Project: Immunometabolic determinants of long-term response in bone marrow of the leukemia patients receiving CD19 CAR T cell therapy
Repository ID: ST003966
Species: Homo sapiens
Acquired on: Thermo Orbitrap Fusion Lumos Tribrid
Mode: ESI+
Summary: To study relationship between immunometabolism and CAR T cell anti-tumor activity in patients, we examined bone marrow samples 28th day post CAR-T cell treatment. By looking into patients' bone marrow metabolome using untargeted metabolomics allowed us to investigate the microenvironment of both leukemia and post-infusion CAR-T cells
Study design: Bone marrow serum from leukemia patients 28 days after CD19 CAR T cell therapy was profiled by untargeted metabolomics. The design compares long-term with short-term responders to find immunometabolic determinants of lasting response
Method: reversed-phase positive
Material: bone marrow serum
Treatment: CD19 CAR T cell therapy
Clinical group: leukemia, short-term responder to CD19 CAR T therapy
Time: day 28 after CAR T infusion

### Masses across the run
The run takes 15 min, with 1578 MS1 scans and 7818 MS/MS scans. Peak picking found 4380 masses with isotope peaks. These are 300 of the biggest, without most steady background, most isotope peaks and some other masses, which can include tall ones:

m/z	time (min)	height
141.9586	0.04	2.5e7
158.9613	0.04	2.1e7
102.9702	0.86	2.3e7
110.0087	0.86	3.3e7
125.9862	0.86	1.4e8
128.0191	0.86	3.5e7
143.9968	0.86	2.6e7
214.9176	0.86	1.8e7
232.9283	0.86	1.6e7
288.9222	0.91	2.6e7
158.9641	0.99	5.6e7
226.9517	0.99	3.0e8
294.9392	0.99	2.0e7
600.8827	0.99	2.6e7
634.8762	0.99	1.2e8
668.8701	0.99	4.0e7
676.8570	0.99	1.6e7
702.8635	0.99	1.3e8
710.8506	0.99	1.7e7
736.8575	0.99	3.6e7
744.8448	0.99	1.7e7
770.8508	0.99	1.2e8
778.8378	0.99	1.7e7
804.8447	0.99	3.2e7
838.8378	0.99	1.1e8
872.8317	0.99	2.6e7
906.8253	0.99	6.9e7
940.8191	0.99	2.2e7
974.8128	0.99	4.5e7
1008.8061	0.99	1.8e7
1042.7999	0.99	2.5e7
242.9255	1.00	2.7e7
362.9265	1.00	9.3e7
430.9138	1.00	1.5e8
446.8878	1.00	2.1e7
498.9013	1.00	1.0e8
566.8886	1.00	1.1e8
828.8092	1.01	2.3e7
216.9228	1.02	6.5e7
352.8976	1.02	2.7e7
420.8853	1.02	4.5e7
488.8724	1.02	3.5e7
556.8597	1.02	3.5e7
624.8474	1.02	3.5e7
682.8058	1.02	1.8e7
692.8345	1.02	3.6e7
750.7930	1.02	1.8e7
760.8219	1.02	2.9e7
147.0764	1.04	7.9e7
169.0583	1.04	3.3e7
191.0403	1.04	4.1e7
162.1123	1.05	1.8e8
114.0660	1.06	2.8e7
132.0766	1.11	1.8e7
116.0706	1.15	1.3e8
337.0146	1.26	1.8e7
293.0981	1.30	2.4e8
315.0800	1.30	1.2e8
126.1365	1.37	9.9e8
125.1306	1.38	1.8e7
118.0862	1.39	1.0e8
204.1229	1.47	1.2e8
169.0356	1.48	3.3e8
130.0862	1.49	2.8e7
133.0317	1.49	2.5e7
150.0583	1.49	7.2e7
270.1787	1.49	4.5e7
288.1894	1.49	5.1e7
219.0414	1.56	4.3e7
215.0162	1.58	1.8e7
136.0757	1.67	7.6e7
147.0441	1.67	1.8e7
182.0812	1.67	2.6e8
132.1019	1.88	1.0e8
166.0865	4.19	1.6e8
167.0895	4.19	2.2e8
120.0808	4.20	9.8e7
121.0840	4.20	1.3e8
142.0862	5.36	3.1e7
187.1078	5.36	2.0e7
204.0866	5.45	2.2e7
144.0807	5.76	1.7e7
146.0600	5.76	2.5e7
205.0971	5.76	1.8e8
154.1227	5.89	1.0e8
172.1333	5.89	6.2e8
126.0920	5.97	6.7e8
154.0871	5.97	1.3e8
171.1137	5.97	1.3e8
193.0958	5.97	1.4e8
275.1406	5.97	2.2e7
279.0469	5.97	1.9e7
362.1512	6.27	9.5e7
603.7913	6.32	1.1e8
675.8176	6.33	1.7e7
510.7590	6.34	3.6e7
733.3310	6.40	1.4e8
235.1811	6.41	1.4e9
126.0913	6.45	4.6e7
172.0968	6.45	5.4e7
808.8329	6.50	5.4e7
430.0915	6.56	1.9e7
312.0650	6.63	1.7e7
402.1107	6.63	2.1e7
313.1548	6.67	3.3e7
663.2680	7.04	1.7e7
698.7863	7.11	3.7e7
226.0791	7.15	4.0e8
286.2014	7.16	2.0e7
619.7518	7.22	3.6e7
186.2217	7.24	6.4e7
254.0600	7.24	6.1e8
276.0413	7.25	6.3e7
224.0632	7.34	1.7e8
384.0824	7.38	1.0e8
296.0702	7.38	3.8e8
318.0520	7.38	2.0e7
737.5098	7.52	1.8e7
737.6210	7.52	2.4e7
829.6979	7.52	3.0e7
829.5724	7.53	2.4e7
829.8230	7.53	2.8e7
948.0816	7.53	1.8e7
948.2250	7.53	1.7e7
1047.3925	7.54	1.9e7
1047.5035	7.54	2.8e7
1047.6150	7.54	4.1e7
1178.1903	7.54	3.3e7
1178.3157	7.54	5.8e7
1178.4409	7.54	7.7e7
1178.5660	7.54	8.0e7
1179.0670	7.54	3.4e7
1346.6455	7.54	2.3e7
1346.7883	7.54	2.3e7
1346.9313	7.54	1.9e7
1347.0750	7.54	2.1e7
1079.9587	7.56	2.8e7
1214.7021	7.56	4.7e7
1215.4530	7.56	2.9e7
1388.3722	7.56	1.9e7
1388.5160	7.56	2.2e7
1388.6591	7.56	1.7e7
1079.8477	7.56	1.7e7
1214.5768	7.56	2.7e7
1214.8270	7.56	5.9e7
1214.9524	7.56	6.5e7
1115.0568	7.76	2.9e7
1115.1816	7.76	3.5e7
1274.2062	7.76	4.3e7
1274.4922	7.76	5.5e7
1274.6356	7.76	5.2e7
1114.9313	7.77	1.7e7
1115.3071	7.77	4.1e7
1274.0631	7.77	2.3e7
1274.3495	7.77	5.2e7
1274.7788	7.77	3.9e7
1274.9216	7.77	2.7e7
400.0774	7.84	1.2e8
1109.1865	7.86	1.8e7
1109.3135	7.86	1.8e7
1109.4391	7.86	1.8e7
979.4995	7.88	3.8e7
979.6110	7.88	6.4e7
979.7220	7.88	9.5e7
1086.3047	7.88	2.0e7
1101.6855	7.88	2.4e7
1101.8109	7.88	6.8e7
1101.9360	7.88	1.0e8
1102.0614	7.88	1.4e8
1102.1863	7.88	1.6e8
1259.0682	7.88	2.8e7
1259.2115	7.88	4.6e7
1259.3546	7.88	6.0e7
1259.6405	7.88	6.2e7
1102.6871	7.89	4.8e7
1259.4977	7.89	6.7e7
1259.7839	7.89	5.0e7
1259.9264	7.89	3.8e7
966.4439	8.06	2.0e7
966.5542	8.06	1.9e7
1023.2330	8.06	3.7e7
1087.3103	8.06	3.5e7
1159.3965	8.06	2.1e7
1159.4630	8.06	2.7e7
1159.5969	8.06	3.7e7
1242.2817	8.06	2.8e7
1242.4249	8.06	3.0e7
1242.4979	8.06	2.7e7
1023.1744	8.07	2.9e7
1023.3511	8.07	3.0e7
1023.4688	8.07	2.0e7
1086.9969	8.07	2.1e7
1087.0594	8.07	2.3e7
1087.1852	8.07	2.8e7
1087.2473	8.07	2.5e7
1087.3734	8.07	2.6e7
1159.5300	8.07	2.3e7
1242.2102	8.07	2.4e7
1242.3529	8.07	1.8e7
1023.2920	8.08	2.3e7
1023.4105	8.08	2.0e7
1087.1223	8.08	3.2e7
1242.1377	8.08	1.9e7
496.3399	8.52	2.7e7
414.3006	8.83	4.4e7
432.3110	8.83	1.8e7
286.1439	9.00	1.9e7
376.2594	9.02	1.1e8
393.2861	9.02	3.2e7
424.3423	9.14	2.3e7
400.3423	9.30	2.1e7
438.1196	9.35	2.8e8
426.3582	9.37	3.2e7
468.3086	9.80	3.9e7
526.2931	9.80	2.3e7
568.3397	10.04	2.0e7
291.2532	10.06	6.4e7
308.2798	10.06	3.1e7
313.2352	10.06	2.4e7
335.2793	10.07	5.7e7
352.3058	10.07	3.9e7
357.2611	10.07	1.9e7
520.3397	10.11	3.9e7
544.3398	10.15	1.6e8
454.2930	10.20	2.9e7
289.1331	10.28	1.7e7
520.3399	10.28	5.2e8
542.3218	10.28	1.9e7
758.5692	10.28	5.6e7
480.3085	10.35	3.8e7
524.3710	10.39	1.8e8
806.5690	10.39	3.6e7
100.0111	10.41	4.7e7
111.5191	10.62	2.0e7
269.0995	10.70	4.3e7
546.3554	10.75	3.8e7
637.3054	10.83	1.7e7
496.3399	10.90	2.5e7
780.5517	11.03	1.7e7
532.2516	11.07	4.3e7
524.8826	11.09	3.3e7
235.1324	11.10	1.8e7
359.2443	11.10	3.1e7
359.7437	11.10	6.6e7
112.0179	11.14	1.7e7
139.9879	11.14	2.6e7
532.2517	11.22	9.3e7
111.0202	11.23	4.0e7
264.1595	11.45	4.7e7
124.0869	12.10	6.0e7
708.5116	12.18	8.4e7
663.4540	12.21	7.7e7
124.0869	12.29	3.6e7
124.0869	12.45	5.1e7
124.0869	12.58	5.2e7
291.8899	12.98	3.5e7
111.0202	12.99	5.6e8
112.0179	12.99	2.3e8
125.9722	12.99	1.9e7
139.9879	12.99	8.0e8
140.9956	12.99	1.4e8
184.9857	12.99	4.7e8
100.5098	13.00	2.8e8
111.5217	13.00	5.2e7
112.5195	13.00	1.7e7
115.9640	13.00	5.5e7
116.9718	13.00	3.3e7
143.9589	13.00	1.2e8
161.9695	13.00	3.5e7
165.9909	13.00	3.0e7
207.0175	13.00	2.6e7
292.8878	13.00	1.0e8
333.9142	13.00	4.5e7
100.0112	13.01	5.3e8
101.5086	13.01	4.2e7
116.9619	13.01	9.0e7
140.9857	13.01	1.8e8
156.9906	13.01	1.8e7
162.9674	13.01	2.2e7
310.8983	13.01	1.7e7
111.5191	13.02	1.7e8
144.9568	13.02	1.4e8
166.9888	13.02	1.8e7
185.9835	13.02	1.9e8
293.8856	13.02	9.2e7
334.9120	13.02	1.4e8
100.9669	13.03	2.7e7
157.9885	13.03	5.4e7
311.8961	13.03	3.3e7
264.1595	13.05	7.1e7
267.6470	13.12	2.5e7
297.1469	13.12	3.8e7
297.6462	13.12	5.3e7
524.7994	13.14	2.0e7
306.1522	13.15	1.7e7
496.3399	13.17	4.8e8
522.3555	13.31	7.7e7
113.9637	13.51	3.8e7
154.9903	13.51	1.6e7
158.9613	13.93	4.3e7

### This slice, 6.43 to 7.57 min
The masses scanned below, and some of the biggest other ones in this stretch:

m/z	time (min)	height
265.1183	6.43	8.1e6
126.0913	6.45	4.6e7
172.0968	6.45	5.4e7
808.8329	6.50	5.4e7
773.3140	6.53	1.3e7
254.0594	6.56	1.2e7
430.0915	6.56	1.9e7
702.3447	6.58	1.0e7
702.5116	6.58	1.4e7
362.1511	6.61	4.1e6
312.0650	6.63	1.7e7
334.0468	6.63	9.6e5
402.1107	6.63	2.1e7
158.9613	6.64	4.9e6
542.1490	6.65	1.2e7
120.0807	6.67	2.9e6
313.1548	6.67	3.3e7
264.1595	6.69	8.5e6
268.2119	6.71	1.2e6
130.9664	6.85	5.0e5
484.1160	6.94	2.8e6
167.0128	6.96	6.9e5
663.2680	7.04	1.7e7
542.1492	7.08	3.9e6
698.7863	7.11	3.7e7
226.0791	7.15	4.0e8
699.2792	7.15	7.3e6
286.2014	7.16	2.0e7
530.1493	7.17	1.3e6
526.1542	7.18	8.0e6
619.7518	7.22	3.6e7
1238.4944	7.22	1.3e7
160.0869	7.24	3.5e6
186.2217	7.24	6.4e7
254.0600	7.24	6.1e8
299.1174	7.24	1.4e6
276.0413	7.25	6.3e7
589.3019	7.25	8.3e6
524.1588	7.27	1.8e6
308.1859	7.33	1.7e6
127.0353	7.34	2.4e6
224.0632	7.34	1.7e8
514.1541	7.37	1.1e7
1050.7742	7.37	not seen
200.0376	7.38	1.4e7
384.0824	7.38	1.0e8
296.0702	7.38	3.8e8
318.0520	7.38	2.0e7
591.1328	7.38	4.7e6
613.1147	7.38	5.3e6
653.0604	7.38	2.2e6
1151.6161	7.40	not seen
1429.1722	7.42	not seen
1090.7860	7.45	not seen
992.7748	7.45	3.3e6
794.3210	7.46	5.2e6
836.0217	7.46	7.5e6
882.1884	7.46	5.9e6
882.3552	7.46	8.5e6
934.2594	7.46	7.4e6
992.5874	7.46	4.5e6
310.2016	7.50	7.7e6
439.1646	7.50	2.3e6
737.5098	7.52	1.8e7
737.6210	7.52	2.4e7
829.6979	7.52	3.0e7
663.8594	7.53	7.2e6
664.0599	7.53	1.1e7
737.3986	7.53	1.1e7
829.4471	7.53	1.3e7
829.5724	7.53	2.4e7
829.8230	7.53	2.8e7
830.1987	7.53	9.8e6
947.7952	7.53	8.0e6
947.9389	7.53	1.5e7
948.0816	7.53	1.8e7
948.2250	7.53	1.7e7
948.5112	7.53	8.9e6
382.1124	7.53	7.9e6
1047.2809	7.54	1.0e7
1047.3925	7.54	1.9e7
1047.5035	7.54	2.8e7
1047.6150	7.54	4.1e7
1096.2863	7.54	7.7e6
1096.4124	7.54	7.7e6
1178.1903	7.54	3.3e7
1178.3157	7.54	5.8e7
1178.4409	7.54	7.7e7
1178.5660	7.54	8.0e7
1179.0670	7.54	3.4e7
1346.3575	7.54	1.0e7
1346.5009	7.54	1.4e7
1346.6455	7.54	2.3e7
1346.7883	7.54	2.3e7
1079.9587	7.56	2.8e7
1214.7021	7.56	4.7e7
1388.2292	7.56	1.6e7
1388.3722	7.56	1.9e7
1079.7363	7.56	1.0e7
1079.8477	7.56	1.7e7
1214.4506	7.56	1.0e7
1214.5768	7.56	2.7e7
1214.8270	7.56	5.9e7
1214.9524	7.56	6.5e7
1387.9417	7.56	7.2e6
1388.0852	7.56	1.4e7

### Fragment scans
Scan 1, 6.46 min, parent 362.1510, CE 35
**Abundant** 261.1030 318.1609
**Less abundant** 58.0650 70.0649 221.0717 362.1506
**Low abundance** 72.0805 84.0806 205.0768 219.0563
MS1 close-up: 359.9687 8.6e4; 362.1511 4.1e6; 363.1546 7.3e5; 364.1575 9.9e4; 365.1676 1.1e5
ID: Neutral formula C18H20FN3O4 ([M+H]+); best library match Levofloxacin, SMILES CC1COc2c(N3CCN(C)CC3)c(F)cc3c(=O)c(C(=O)O)cn1c23.
Assigned peaks: 362.1506 = precursor; 318.1609 = C17H21FN3O2+; 261.1030 = C14H14FN2O2+; 221.0717 = C11H10FN2O2+; 219.0563 = C11H8FN2O2+; 205.0768 = C11H10FN2O+; 84.0806 = C5H10N+; 72.0805 = C4H10N+; 70.0649 = C4H8N+; 58.0650 = C3H8N+

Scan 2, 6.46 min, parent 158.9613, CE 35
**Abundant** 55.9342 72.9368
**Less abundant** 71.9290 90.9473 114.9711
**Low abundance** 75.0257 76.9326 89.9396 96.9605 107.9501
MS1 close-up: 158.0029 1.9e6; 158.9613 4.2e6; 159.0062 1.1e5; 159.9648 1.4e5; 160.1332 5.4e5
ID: Likely salt cluster ion. (p = 0.80)

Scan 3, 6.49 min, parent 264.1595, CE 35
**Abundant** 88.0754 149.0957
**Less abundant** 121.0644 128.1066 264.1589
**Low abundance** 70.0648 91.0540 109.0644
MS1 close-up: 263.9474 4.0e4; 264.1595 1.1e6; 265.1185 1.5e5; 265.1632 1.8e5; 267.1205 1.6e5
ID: Ion formula C15H22NO3+; adduct and structure open. (p = 1.00).
Assigned peaks: 264.1589 = precursor; 149.0957 = C10H13O+; 128.1066 = C7H14NO+; 121.0644 = C8H9O+; 109.0644 = C7H9O+; 88.0754 = C4H10NO+; 70.0648 = C4H8N+

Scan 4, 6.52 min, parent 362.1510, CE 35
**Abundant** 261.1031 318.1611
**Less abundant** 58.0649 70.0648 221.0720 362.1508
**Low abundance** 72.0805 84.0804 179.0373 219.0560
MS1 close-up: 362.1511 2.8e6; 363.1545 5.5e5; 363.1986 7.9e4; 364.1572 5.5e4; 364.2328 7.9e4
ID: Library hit: Levofloxacin; C18H20FN3O4; [M+H]+; N1(C)CCN(c2c(F)cc3c(=O)c(C(=O)O)cn4c3c2OCC4C)CC1.
Assigned peaks: 362.1508 = precursor; 318.1611 = C17H21FN3O2+; 261.1031 = C14H14FN2O2+; 221.0720 = C11H10FN2O2+; 219.0560 = C11H8FN2O2+; 84.0804 = C5H10N+; 72.0805 = C4H10N+; 70.0648 = C4H8N+; 58.0649 = C3H8N+

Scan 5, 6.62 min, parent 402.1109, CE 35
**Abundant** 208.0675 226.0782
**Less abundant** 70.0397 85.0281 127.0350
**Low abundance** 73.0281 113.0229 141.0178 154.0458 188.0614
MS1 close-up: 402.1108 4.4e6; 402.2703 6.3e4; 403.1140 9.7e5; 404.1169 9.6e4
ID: Ion C16H18F2N3O7+, likely [M+H]+ of C16H17F2N3O7; structure open. (p = 0.96).
Assigned peaks: 226.0782 = C10H10F2N3O+; 208.0675 = C10H8F2N3+; 188.0614 = C10H7FN3+; 141.0178 = C6H5O4+; 113.0229 = C5H5O3+; 85.0281 = C4H5O2+; 73.0281 = C3H5O2+
Chance of each structure for C16H17F2N3O7 [M+H]+: O=C(O)C1OC(OC(Cn2cncn2)c2ccc(F)cc2F)C(O)C(O)C1O (in silico), p=22%; other, p=78%

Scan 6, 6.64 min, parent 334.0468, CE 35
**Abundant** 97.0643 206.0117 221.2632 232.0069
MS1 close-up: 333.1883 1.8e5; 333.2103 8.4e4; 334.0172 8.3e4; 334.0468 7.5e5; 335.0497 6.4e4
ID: [M+Na]+ of C12H13N3O5S; best candidate, uncertain: N4-acetyl-5-hydroxysulfamethoxazole*, CC(=O)Nc1ccc(S(=O)(=O)Nc2cc(CO)on2)cc1. Another ion of the same compound would help confirm this. (p = 0.57).
Assigned peaks: 206.0117 = C6H8NO5S+; 97.0643 = C6H9O+

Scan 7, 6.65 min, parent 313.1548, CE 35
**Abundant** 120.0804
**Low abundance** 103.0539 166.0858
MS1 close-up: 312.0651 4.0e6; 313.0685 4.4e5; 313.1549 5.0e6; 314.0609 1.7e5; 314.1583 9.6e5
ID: [M+H]+ of C18H20N2O3: Phe-Phe, NC(Cc1ccccc1)C(=O)NC(Cc1ccccc1)C(=O)O, or an isomer much like it. (p = 0.96).
Assigned peaks: 120.0804 = C8H10N+

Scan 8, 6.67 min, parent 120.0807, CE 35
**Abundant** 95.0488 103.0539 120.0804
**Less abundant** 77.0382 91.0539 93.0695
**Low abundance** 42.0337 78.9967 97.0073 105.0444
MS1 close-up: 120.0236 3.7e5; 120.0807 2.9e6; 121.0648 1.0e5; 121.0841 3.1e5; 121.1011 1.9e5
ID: Comes out with scan 7, whose fragments include this mass, so it may be a piece broken off in the ion source. From this scan alone: Ion formula C8H10N+; adduct and structure open. Possibly formed in the source. (p = 1.00).
Assigned peaks: 120.0804 = precursor; 103.0539 = C8H7+; 93.0695 = C7H9+; 91.0539 = C7H7+; 77.0382 = C6H5+; 42.0337 = C2H4N+

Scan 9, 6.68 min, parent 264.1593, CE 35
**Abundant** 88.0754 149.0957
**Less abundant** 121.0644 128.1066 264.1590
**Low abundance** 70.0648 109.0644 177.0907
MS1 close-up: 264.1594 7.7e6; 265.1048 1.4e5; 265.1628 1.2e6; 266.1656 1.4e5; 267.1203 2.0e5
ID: Ion formula C15H22NO3+; adduct and structure open. (p = 1.00). Likely class: Organooxygen compounds.
Assigned peaks: 264.1590 = precursor; 149.0957 = C10H13O+; 128.1066 = C7H14NO+; 121.0644 = C8H9O+; 109.0644 = C7H9O+; 88.0754 = C4H10NO+; 70.0648 = C4H8N+

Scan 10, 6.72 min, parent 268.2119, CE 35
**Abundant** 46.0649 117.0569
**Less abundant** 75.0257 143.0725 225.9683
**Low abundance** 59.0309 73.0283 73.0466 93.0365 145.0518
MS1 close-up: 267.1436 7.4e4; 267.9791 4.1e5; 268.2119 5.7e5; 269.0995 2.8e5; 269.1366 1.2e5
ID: Unknown. The spectrum may be mixed.

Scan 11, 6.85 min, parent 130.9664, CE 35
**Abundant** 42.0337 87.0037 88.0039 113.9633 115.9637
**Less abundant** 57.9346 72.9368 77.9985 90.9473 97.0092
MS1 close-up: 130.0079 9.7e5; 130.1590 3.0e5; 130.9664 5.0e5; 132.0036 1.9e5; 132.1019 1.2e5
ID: Unknown.

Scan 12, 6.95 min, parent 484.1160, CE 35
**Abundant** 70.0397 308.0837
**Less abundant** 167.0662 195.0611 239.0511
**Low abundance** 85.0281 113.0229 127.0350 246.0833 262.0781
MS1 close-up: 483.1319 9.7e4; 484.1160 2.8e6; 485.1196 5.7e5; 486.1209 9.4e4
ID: Losses from the precursor: C6H8O6 to 308.0837.

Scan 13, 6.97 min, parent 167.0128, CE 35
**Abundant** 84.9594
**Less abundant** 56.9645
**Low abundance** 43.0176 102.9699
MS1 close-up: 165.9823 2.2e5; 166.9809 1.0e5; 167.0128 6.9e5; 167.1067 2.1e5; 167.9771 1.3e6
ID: Reads as calcium adduct ion (CaC5H7N2O2+). (p = 0.76)

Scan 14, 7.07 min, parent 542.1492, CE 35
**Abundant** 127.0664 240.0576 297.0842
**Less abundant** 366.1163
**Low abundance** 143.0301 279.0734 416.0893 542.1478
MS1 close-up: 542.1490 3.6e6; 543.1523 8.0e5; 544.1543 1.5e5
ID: Ion C22H23F3N5O8+, likely [M+H]+ of C22H22F3N5O8; structure open. (p = 0.71).
Assigned peaks: 542.1478 = precursor; 366.1163 = C16H15F3N5O2+

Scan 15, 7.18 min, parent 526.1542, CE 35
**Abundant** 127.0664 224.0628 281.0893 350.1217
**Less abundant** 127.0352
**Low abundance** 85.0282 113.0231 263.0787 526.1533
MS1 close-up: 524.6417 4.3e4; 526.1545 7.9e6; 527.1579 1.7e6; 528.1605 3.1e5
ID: Ion C22H23F3N5O7+, likely [M+H]+ of C22H22F3N5O7; structure open. (p = 0.87).
Assigned peaks: 526.1533 = precursor; 350.1217 = C16H15F3N5O+; 85.0282 = C4H5O2+
Chance of each structure for C22H22F3N5O7 [M+H]+: CC(c1ncncc1F)C(Cn1cncn1)(OC1OC(C(=O)O)C(O)C(O)C1O)c1ccc(F)cc1F (in silico), p=18%; other, p=82%

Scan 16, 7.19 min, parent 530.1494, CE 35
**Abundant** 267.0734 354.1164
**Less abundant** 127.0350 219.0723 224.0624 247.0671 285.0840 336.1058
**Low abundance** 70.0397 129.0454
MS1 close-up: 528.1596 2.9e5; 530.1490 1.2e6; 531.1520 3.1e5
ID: Losses from the precursor: C6H8O6 to 354.1164.

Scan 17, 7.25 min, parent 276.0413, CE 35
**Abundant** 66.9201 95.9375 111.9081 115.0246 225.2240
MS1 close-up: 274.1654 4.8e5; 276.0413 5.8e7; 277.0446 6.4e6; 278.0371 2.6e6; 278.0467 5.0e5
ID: Ion formula C10H11N3NaO3S+; adduct and structure open. Another ion of the same compound would help confirm this. Some main peaks are unassigned, so the spectrum may be mixed.

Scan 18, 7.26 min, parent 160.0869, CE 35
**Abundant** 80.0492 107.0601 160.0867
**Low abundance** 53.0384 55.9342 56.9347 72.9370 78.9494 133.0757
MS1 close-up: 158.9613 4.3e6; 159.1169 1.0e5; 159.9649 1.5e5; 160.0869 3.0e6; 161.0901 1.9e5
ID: [M+H]+ of C9H9N3; best candidate, uncertain: 2-ethenyl-3H-benzimidazol-5-amine, C=Cc1nc2ccc(N)cc2[nH]1. (p = 0.57).
Assigned peaks: 160.0867 = precursor; 107.0601 = C6H7N2+; 80.0492 = C5H6N+
Chance of each structure for C9H9N3 [M+H]+: 2-ethenyl-3H-benzimidazol-5-amine, C=Cc1nc2ccc(N)cc2[nH]1, p=57%; other, p=43%

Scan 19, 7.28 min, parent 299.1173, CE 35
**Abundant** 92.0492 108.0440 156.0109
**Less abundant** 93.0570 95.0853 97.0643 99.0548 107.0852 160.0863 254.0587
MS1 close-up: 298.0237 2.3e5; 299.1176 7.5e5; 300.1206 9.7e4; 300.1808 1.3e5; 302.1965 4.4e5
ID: Ion formula probably C12H19N4O3S+. (p = 0.66).
Assigned peaks: 254.0587 = C10H12N3O3S+; 160.0863 = C9H10N3+; 156.0109 = C6H6NO2S+; 108.0440 = C6H6NO+; 107.0852 = C8H11+; 99.0548 = C4H7N2O+; 97.0643 = C6H9O+; 95.0853 = C7H11+; 93.0570 = C6H7N+•; 92.0492 = C6H6N+

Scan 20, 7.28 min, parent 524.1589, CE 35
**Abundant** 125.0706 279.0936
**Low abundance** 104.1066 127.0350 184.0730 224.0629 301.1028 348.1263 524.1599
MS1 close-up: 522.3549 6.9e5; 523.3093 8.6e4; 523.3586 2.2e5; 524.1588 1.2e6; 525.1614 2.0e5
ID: Not annotated.

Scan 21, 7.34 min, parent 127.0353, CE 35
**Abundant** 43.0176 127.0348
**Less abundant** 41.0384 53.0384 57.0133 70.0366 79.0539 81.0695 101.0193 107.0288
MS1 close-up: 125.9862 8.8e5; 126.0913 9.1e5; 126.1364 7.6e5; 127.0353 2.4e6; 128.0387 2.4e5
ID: Ion formula C7H5F2+; adduct and structure open. Possibly formed in the source.

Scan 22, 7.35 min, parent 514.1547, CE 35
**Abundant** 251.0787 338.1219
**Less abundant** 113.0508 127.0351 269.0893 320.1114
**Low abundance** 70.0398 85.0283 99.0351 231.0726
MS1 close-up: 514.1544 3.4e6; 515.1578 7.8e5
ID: Ion formula probably C21H23F3N5O7+. (p = 0.59).
Assigned peaks: 99.0351 = C4H4FN2+

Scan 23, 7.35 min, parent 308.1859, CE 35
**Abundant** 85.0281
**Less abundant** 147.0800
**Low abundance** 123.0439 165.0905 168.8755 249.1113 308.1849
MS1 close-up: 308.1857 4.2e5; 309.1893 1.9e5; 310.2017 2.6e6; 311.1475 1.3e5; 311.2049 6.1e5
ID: Unknown.

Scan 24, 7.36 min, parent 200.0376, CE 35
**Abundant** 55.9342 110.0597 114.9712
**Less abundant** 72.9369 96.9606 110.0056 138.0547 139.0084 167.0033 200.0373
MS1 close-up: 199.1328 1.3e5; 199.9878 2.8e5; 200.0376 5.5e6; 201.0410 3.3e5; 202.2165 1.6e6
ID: Ion formula probably C8H10NO3S+. This spectrum alone may not be enough to confirm it. (p = 0.83).
Assigned peaks: 200.0373 = precursor; 167.0033 = C7H5NO2S+•; 139.0084 = C6H5NOS+•; 138.0547 = C7H8NO2+; 114.9712 = C3HNO2S+•; 110.0597 = C6H8NO+; 110.0056 = C5H4NS+

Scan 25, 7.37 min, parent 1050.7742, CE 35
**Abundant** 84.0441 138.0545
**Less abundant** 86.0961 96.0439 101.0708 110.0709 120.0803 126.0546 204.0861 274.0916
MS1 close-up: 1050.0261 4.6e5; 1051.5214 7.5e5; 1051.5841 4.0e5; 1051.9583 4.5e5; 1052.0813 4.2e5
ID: No annotation.

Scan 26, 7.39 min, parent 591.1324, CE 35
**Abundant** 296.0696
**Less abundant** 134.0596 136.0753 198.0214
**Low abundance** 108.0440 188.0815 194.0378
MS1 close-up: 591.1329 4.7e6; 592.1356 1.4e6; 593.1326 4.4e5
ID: [2M+H]+ of C12H13N3O4S; best candidate, uncertain: Acetyl-sulfamethoxazole, CC(=O)Nc1ccc(S(=O)(=O)Nc2cc(C)on2)cc1. Another ion of the same compound would help confirm this. (p = 0.70).
Assigned peaks: 198.0214 = C8H8NO3S+; 194.0378 = C8H8N3OS+; 188.0815 = C10H10N3O+; 136.0753 = C8H10NO+; 134.0596 = C8H8NO+; 108.0440 = C6H6NO+

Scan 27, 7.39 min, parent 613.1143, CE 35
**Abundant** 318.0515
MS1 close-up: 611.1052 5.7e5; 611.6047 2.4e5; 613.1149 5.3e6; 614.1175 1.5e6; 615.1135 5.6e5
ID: Elutes with scan 26, and the two masses fit one molecule, C12H13N3O4S, as [2M+H]+ there and [2M+Na]+ here. Likely Acetyl-sulfamethoxazole, CC(=O)Nc1ccc(S(=O)(=O)Nc2cc(C)on2)cc1 (C12H13N3O4S, [2M+Na]+). (p = 0.90) Likely class: Benzene and substituted derivatives. Another ion of the same compound would help confirm this.

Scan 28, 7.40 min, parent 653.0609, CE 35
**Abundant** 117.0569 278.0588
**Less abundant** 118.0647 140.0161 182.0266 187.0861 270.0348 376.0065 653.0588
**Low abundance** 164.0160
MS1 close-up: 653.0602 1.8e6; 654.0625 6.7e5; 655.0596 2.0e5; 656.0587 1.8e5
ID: No annotation.

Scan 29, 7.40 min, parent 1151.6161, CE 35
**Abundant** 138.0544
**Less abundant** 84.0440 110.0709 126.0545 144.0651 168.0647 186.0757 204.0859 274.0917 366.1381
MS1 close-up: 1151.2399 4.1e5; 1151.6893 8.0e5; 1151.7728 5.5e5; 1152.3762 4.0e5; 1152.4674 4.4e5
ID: No annotation.

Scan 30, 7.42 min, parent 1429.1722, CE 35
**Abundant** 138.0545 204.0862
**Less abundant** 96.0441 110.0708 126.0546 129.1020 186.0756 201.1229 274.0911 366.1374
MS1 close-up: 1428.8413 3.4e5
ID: Not annotated.

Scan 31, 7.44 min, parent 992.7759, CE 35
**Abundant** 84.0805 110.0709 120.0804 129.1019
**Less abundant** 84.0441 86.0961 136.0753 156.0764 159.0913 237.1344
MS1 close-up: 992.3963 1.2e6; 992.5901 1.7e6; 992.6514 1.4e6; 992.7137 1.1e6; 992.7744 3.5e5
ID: Unassigned. The spectrum may be mixed.

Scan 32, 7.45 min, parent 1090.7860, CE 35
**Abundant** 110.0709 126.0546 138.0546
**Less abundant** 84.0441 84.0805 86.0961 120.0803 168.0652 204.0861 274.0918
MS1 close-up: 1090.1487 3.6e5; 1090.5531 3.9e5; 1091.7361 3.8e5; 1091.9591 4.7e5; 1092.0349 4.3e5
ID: Unassigned.

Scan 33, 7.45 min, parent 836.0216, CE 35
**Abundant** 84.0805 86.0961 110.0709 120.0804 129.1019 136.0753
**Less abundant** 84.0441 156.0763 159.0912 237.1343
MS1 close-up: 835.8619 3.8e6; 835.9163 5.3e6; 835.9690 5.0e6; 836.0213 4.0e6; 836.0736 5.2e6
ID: Unknown. The spectrum may be mixed.

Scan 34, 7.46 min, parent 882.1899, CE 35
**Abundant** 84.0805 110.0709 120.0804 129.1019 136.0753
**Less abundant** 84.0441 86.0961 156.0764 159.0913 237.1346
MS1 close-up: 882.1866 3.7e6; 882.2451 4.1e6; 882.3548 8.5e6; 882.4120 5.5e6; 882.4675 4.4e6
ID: Likely multiply charged ion. Another ion of the same compound would help confirm this. (p = 0.90) The spectrum may be mixed.

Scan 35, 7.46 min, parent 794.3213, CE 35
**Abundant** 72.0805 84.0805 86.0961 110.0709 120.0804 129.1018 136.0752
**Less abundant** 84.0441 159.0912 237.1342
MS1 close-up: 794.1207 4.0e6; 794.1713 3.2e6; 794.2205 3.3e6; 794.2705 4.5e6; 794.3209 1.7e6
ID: No confident match or formula. The spectrum may be mixed.

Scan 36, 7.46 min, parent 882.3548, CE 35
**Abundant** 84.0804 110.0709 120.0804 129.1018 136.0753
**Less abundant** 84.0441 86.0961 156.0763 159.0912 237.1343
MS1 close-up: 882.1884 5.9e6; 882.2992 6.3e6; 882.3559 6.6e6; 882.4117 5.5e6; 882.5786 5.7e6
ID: Not annotated. The spectrum may be mixed.

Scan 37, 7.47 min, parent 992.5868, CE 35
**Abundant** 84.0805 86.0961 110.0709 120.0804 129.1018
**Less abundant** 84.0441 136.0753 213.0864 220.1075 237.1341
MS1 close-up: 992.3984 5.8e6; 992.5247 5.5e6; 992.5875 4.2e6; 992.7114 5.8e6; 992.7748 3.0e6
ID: Unassigned. The spectrum may be mixed.

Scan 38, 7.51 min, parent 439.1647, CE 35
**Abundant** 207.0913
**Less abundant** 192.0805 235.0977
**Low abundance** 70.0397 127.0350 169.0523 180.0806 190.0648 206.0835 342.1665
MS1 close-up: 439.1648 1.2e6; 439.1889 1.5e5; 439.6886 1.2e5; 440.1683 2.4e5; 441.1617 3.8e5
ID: [M+H]+ of C22H23ClN6O2; a weak lead is CC(O)CCc1nc(Cl)c(CO)n1Cc1ccc(-c2ccccc2-c2nn[nH]n2)cc1 or something close to it. (p = 0.52).
Assigned peaks: 235.0977 = C14H11N4+; 207.0913 = C14H11N2+; 192.0805 = C14H10N+; 190.0648 = C14H8N+; 180.0806 = C13H10N+; 169.0523 = C8H10ClN2+
Chance of each structure for C22H23ClN6O2 [M+H]+: CC(O)CCc1nc(Cl)c(CO)n1Cc1ccc(-c2ccccc2-c2nn[nH]n2)cc1, p=41%; CCCC(O)c1nc(Cl)c(CO)n1Cc1ccc(-c2ccccc2-c2nn[nH]n2)cc1, p=6%; other, p=53%

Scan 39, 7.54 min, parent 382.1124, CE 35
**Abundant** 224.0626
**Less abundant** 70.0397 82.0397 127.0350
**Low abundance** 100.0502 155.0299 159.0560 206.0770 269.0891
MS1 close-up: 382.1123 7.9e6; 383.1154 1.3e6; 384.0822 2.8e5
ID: Ion C16H15F3N5O3+, likely [M+H]+ of C16H14F3N5O3; structure open. (p = 0.88).
Assigned peaks: 206.0770 = C12H10F2N+; 159.0560 = C6H8FN2O2+; 155.0299 = C8H5F2O+; 127.0350 = C7H5F2+; 82.0397 = C3H4N3+

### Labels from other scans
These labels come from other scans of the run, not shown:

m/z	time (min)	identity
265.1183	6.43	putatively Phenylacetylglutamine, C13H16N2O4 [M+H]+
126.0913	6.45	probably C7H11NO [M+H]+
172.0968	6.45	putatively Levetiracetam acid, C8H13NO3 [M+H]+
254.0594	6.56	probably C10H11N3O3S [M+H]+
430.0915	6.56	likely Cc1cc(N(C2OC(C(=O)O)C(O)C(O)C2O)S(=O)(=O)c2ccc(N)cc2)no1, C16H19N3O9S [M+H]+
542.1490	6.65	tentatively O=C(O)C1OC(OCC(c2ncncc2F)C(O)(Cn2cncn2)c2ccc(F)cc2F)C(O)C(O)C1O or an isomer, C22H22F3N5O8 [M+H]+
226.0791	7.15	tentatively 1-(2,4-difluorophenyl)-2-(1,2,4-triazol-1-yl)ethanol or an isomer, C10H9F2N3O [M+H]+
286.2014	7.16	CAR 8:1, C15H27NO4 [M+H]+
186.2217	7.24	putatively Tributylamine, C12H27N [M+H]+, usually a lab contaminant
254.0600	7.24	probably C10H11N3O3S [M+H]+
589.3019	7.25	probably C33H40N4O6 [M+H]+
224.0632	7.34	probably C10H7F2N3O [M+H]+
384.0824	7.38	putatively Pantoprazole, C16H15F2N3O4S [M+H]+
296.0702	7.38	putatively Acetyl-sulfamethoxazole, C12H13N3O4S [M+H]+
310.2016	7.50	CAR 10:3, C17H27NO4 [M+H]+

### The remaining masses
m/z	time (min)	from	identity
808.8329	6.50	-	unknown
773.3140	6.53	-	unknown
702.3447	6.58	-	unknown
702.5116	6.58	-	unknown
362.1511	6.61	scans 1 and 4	putatively Levofloxacin, C18H20FN3O4 [M+H]+
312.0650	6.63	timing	probably [M+H]+ of the molecule that gives 334.0468 (C12H13N3O5S)
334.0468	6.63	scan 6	probably C12H13N3O5S [M+Na]+
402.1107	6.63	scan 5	probably C16H17F2N3O7 [M+H]+
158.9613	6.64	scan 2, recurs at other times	probably a salt cluster ion (perhaps background, or a peak's tail)
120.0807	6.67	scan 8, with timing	C8H10N+, probably an in-source fragment of the molecule that gives 313.1548 (Phe-Phe or an isomer)
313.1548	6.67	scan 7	Phe-Phe or an isomer, C18H20N2O3 [M+H]+
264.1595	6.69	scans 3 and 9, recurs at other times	C15H22NO3+ (perhaps background, or a peak's tail)
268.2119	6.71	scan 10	unknown
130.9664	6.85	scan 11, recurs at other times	unknown (perhaps background, or a peak's tail)
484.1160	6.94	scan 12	unknown
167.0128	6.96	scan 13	probably a calcium adduct ion
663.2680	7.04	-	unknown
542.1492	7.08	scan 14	probably C22H22F3N5O8 [M+H]+
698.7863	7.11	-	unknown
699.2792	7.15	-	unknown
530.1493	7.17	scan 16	unknown
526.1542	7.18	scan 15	probably C22H22F3N5O7 [M+H]+
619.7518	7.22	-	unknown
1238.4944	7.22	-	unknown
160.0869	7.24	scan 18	tentatively 2-ethenyl-3H-benzimidazol-5-amine, C9H9N3 [M+H]+
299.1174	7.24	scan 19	tentatively C12H19N4O3S+
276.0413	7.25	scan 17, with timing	probably [M+Na]+ of the molecule that gives 254.0600 (C10H11N3O3S)
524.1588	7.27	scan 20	unknown
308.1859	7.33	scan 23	unknown
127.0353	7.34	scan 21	probably C7H5F2+
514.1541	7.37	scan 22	tentatively C21H23F3N5O7+
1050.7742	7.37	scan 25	unknown
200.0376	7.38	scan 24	tentatively C8H10NO3S+
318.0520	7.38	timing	probably [M+Na]+ of the molecule that gives 296.0702 (putatively Acetyl-sulfamethoxazole)
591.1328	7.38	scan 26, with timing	probably [2M+H]+ of the molecule that gives 296.0702 (putatively Acetyl-sulfamethoxazole)
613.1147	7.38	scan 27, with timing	probably [2M+Na]+ of the molecule that gives 296.0702 (putatively Acetyl-sulfamethoxazole)
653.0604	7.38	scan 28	unknown
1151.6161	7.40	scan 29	unknown
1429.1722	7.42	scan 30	unknown
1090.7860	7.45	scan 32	unknown
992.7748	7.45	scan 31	unknown
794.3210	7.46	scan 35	unknown
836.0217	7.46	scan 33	unknown
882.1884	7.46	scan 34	probably a multiply charged ion
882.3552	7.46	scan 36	unknown
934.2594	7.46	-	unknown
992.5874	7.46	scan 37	unknown
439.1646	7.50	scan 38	tentatively CC(O)CCc1nc(Cl)c(CO)n1Cc1ccc(-c2ccccc2-c2nn[nH]n2)cc1 or an isomer, C22H23ClN6O2 [M+H]+
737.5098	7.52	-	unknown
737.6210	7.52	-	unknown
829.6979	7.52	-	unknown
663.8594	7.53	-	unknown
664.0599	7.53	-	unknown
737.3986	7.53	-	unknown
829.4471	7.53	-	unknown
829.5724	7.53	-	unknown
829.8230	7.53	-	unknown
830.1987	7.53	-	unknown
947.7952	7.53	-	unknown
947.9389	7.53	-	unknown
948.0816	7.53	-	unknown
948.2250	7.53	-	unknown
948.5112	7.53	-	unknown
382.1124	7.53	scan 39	probably C16H14F3N5O3 [M+H]+
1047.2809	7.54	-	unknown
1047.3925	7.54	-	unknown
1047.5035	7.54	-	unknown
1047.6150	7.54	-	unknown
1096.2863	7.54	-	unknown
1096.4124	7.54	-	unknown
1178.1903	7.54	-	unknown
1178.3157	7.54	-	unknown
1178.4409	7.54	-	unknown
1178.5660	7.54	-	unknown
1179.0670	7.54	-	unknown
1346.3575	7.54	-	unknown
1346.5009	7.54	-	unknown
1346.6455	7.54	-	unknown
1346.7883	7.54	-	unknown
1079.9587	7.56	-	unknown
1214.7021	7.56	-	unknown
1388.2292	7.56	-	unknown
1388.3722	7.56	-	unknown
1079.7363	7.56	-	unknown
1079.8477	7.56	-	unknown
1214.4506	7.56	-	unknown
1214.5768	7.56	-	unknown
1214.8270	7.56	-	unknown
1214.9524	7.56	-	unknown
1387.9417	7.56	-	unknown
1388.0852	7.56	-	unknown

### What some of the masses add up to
- At 6.63 min, 2 masses probably come from one molecule, C12H13N3O5S: 334.0468 [M+Na]+ and 312.0650 [M+H]+.
- At 6.67 min, 2 masses probably come from one molecule, Phe-Phe or an isomer (C18H20N2O3): 313.1548 [M+H]+ and 120.0807 fragment.
- At 7.24 min, 2 masses probably come from one molecule, C10H11N3O3S: 254.0600 [M+H]+ and 276.0413 [M+Na]+.
- At 7.38 min, 4 masses probably come from one molecule, putatively Acetyl-sulfamethoxazole (C12H13N3O4S): 296.0702 [M+H]+, 318.0520 [M+Na]+, 591.1328 [2M+H]+ and 613.1147 [2M+Na]+.